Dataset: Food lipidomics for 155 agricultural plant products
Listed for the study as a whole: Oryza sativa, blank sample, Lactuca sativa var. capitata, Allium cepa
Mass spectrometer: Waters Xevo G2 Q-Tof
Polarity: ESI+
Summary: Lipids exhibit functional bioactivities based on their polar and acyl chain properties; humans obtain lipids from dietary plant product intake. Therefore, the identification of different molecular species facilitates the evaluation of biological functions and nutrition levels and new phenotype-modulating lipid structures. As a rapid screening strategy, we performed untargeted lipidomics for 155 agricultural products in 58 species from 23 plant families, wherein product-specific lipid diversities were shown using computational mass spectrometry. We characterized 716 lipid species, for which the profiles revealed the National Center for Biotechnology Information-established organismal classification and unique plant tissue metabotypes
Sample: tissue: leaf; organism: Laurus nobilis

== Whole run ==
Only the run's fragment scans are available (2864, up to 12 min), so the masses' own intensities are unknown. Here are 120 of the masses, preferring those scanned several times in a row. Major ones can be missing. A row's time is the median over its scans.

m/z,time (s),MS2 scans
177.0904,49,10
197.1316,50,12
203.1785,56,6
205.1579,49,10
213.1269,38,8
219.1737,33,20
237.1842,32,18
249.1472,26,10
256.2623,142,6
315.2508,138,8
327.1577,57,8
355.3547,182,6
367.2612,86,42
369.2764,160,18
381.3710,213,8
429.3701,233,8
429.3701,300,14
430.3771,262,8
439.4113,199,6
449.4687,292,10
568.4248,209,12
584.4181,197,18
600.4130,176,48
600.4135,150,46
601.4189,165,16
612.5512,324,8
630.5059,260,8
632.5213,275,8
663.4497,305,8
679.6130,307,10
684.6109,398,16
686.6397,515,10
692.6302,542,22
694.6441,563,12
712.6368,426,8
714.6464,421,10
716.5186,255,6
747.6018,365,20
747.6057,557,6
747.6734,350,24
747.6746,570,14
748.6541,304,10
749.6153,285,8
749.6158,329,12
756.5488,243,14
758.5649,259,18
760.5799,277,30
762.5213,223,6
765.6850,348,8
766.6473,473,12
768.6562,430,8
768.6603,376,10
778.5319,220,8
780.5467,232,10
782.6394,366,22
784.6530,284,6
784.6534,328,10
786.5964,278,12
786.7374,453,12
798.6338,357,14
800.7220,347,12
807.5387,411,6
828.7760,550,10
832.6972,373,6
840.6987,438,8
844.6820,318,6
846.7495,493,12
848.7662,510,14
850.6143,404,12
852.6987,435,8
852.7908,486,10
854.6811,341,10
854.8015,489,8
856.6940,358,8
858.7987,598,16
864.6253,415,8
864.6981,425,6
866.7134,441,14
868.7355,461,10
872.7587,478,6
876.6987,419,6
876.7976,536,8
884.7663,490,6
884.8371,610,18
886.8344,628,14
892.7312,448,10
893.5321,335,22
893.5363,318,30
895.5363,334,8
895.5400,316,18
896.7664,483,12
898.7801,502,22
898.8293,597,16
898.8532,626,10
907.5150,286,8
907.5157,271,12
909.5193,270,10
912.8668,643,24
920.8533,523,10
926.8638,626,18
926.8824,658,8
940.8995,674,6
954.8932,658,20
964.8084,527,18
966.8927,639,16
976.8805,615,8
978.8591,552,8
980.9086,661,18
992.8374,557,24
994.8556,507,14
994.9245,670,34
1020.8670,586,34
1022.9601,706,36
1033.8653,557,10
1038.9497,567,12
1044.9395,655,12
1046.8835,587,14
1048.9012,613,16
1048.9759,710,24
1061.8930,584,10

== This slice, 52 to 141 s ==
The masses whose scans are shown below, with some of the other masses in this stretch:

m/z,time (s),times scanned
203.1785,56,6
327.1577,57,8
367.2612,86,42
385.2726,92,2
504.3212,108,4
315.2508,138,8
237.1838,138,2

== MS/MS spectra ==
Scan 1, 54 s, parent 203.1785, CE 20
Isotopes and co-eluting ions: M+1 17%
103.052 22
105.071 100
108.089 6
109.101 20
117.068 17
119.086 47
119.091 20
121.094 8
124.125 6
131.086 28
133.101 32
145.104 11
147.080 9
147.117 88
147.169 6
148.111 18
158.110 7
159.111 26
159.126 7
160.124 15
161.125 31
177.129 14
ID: Composition C15H23+; not identified further. (p = 1.00).
Fragment ions:
- 105.071 C8H9+ loss of C7H14
- 109.101 C8H13+ loss of C7H10
- 119.086 C9H11+ loss of C6H12
- 131.086 C10H11+ loss of C5H12
- 147.117 C11H15+ loss of C4H8
- 160.124 C12H16+•

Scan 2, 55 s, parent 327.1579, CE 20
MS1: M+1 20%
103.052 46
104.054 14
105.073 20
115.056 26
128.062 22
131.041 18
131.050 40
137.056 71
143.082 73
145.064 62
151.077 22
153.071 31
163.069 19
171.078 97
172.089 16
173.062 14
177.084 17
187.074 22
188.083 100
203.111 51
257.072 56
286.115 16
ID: Likely formula C20H22O4 ([M+H]+, ion C20H23O4+). Some main peaks are unassigned, so the spectrum may be mixed.

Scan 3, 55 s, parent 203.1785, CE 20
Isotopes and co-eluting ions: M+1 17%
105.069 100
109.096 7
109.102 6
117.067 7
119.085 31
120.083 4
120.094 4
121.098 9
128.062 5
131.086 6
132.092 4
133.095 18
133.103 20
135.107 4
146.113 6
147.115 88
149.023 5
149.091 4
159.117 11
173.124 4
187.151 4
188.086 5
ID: Composition C15H23+; not identified further. A better scan would help confirm this. (p = 0.95).
Fragment ions:
- 105.069 C8H9+ loss of C7H14
- 109.102 C8H13+ loss of C7H10
- 119.085 C9H11+ loss of C6H12
- 131.086 C10H11+ loss of C5H12
- 159.117 C12H15+ loss of C3H8

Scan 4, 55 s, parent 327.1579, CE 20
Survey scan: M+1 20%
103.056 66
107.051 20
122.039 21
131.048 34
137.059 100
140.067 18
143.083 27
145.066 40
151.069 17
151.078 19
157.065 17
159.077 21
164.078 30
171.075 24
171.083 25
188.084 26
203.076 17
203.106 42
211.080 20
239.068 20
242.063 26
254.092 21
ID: Likely formula C20H22O4 ([M+H]+, ion C20H23O4+). Some main peaks are unassigned, so the spectrum may be mixed.

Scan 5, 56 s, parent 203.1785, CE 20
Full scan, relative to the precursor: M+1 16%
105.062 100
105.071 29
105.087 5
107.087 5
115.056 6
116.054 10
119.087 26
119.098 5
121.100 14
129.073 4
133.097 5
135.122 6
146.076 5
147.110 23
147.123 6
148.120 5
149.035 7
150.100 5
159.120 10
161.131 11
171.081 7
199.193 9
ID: Best ion formula, uncertain: C15H23+. Some main peaks are unassigned, so the spectrum may be mixed.

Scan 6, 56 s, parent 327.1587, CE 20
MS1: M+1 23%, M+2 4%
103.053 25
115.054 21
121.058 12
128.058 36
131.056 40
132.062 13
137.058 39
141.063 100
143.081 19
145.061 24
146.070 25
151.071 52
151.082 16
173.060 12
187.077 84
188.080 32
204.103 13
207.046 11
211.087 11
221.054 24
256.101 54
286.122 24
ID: Best ion formula, uncertain: C20H23O4+. Some main peaks are unassigned, so the spectrum may be mixed.

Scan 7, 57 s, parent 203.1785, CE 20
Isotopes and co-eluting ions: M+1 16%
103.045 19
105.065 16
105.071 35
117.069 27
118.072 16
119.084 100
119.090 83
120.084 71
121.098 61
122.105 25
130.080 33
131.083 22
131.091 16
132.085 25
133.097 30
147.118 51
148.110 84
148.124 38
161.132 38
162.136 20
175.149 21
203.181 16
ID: Composition C15H23+; not identified further. Some main peaks are unassigned, so the spectrum may be mixed.

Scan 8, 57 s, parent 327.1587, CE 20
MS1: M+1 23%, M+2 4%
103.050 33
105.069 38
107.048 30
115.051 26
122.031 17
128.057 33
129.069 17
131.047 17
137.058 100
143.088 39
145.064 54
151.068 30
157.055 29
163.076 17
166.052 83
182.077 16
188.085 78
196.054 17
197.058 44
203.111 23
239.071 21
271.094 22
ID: Likely formula C20H22O4 ([M+H]+, ion C20H23O4+). Some main peaks are unassigned, so the spectrum may be mixed.

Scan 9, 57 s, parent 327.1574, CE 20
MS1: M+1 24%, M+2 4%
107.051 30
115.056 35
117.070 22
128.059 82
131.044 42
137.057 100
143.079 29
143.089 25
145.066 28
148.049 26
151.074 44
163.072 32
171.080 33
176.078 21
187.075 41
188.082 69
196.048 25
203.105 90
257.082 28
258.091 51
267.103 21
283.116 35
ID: Likely formula C20H22O4 ([M+H]+, ion C20H23O4+). Some main peaks are unassigned, so the spectrum may be mixed.

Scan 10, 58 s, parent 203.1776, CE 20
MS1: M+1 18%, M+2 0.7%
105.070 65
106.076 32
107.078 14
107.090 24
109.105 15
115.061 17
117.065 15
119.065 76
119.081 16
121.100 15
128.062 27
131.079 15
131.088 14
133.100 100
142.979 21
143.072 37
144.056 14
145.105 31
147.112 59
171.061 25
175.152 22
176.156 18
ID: Best ion formula, uncertain: C15H23+. Some main peaks are unassigned, so the spectrum may be mixed.

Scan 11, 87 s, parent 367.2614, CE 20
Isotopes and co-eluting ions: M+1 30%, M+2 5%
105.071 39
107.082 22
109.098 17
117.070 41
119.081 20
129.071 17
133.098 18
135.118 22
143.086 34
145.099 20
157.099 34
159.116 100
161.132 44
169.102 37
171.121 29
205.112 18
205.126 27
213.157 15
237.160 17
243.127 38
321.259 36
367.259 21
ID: Composition C25H35O2+; not identified further. (p = 0.91).
Fragment ions:
- 105.071 C8H9+
- 117.070 C9H9+
- 129.071 C10H9+
- 143.086 C11H11+
- 159.116 C12H15+
- 161.132 C12H17+
- 169.102 C13H13+
- 321.259 C24H33+ loss of CH2O2
- 367.259 C25H35O2+ (precursor)

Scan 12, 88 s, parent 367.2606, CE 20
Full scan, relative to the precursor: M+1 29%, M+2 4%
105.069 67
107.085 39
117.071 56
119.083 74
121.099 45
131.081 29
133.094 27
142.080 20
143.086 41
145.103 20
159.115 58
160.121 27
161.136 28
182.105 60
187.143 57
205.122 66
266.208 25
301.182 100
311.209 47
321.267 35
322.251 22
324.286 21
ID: Best ion formula, uncertain: C25H35O2+. Some main peaks are unassigned, so the spectrum may be mixed.

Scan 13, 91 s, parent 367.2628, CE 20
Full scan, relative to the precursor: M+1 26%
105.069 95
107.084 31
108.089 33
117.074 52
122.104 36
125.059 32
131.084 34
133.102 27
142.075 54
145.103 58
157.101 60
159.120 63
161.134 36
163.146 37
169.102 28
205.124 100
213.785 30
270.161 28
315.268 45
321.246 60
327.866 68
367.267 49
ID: Best ion formula, uncertain: C25H35O2+. A better scan would help confirm this. Some main peaks are unassigned, so the spectrum may be mixed.

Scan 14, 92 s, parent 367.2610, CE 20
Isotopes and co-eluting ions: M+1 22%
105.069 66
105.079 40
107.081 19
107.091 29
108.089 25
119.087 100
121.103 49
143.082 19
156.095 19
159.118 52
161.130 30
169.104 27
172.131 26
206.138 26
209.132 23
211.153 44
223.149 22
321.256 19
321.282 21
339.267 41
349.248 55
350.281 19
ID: Best ion formula, uncertain: C25H35O2+. Some main peaks are unassigned, so the spectrum may be mixed.

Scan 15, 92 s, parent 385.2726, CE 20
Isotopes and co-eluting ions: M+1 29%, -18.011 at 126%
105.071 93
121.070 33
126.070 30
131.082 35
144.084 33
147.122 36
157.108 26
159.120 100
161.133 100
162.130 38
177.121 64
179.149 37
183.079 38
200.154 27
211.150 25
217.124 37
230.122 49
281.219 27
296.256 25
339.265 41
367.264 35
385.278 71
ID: Neutral losses: H2O to 367.264. Low-mass fragments fit 161.133 C12H17+, 105.071 C8H9+. Formula: undetermined. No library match.

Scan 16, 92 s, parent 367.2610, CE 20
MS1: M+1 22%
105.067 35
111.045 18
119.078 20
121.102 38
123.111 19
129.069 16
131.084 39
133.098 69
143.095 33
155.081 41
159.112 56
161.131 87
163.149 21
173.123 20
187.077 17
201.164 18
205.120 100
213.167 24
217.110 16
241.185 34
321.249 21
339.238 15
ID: Best ion formula, uncertain: C25H35O2+. Some main peaks are unassigned, so the spectrum may be mixed.

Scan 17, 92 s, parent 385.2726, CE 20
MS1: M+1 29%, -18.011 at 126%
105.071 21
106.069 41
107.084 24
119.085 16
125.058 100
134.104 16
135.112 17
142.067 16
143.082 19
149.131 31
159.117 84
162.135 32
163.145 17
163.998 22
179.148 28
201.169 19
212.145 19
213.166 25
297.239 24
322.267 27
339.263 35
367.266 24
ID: Best ion formula, uncertain: C25H37O3+.

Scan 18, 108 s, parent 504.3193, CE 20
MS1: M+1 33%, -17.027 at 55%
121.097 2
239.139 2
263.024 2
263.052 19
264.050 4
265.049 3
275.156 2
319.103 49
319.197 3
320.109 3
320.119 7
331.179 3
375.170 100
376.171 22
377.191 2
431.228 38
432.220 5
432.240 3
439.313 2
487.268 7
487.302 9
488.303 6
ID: Best ion formula, uncertain: C29H47NO4P+. This ion alone may not settle the call.

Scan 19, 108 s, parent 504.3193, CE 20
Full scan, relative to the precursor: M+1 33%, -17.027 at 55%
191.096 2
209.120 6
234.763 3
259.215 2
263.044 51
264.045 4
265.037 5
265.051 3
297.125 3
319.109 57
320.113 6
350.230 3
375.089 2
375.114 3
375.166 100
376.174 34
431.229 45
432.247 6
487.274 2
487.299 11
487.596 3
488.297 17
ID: Best ion formula, uncertain: C29H47NO4P+. This ion alone may not settle the call. Some main peaks are unassigned, so the spectrum may be mixed.

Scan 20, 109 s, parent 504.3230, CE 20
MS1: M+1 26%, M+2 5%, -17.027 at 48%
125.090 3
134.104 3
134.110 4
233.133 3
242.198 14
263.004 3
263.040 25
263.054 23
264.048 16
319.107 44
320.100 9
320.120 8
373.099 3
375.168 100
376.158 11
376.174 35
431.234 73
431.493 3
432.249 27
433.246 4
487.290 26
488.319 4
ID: Best ion formula, uncertain: C29H47NO4P+. This ion alone may not settle the call.

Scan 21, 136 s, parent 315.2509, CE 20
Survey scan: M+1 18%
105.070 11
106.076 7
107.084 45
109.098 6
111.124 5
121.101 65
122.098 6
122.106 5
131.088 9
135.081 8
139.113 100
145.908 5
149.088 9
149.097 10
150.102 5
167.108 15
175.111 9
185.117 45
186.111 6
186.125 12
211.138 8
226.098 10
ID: Tentatively Dibutyl sebacate, CCCCOC(=O)CCCCCCCCC(=O)OCCCC (C18H34O4, [M+H]+). (p = 0.60). Class: Fatty Acyls.
Fragment ions:
- 105.070 C8H9+
- 135.081 C9H11O+
- 139.113 C9H15O+
- 149.097 C10H13O+
- 167.108 C10H15O2+
- 185.117 C10H17O3+
Possible structures for C18H34O4 [M+H]+ (probability):
- 0.60 Dibutyl sebacate, CCCCOC(=O)CCCCCCCCC(=O)OCCCC
- 0.06 bis(2-methylpropyl) decanedioate, CC(C)COC(=O)CCCCCCCCC(=O)OCC(C)C
- 0.34 none of these

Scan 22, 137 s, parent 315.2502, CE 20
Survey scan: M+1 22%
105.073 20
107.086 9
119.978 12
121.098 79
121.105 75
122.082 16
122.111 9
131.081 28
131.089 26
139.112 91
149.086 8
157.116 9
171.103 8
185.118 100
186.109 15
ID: Composition C18H35O4+; not identified further. A better scan would help confirm this. Some main peaks are unassigned, so the spectrum may be mixed.

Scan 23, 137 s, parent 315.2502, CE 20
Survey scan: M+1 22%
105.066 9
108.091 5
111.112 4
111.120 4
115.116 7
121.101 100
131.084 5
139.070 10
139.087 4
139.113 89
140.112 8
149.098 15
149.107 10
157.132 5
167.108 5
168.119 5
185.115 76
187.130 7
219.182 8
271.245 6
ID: Tentatively Dibutyl sebacate, CCCCOC(=O)CCCCCCCCC(=O)OCCCC (C18H34O4, [M+H]+). (p = 0.58). Class: Fatty Acyls. A better scan would help confirm this.
Fragment ions:
- 139.113 C9H15O+
Possible structures for C18H34O4 [M+H]+ (probability):
- 0.58 Dibutyl sebacate, CCCCOC(=O)CCCCCCCCC(=O)OCCCC
- 0.05 bis(2-methylpropyl) decanedioate, CC(C)COC(=O)CCCCCCCCC(=O)OCC(C)C
- 0.37 none of these

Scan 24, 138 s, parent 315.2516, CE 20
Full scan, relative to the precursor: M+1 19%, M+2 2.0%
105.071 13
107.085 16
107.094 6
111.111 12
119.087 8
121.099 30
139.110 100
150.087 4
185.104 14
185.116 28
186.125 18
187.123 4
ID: Likely formula C18H34O4 ([M+H]+, ion C18H35O4+). Some main peaks are unassigned, so the spectrum may be mixed.

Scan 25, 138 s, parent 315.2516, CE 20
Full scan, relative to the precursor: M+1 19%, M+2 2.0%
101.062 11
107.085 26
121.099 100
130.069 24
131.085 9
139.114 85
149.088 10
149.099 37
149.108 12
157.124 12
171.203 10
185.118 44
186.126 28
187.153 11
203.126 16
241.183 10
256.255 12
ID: Composition C18H35O4+; not identified further. A better scan would help confirm this. Some main peaks are unassigned, so the spectrum may be mixed.

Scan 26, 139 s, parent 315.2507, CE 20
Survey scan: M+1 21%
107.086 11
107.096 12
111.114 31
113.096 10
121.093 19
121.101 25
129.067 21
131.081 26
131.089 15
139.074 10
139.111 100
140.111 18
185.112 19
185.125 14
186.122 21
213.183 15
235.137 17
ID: Likely formula C18H34O4 ([M+H]+, ion C18H35O4+). Some main peaks are unassigned, so the spectrum may be mixed.

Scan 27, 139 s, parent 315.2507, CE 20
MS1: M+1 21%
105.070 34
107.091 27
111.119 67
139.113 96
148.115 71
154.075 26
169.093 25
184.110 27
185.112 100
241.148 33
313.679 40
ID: Best ion formula, uncertain: C18H35O4+. Some main peaks are unassigned, so the spectrum may be mixed.

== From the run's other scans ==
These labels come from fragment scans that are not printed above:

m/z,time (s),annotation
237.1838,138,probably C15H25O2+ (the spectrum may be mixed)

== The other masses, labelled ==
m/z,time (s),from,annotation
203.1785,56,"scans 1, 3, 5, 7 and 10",C15H23+
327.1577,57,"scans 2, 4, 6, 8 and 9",probably C20H22O4 [M+H]+ (the spectrum may be mixed)
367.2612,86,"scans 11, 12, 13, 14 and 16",C25H35O2+
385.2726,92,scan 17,tentatively C25H37O3+
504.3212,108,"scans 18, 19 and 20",tentatively C29H47NO4P+
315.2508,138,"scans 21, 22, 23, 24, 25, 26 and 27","tentatively Dibutyl sebacate, C18H34O4 [M+H]+, usually a lab contaminant"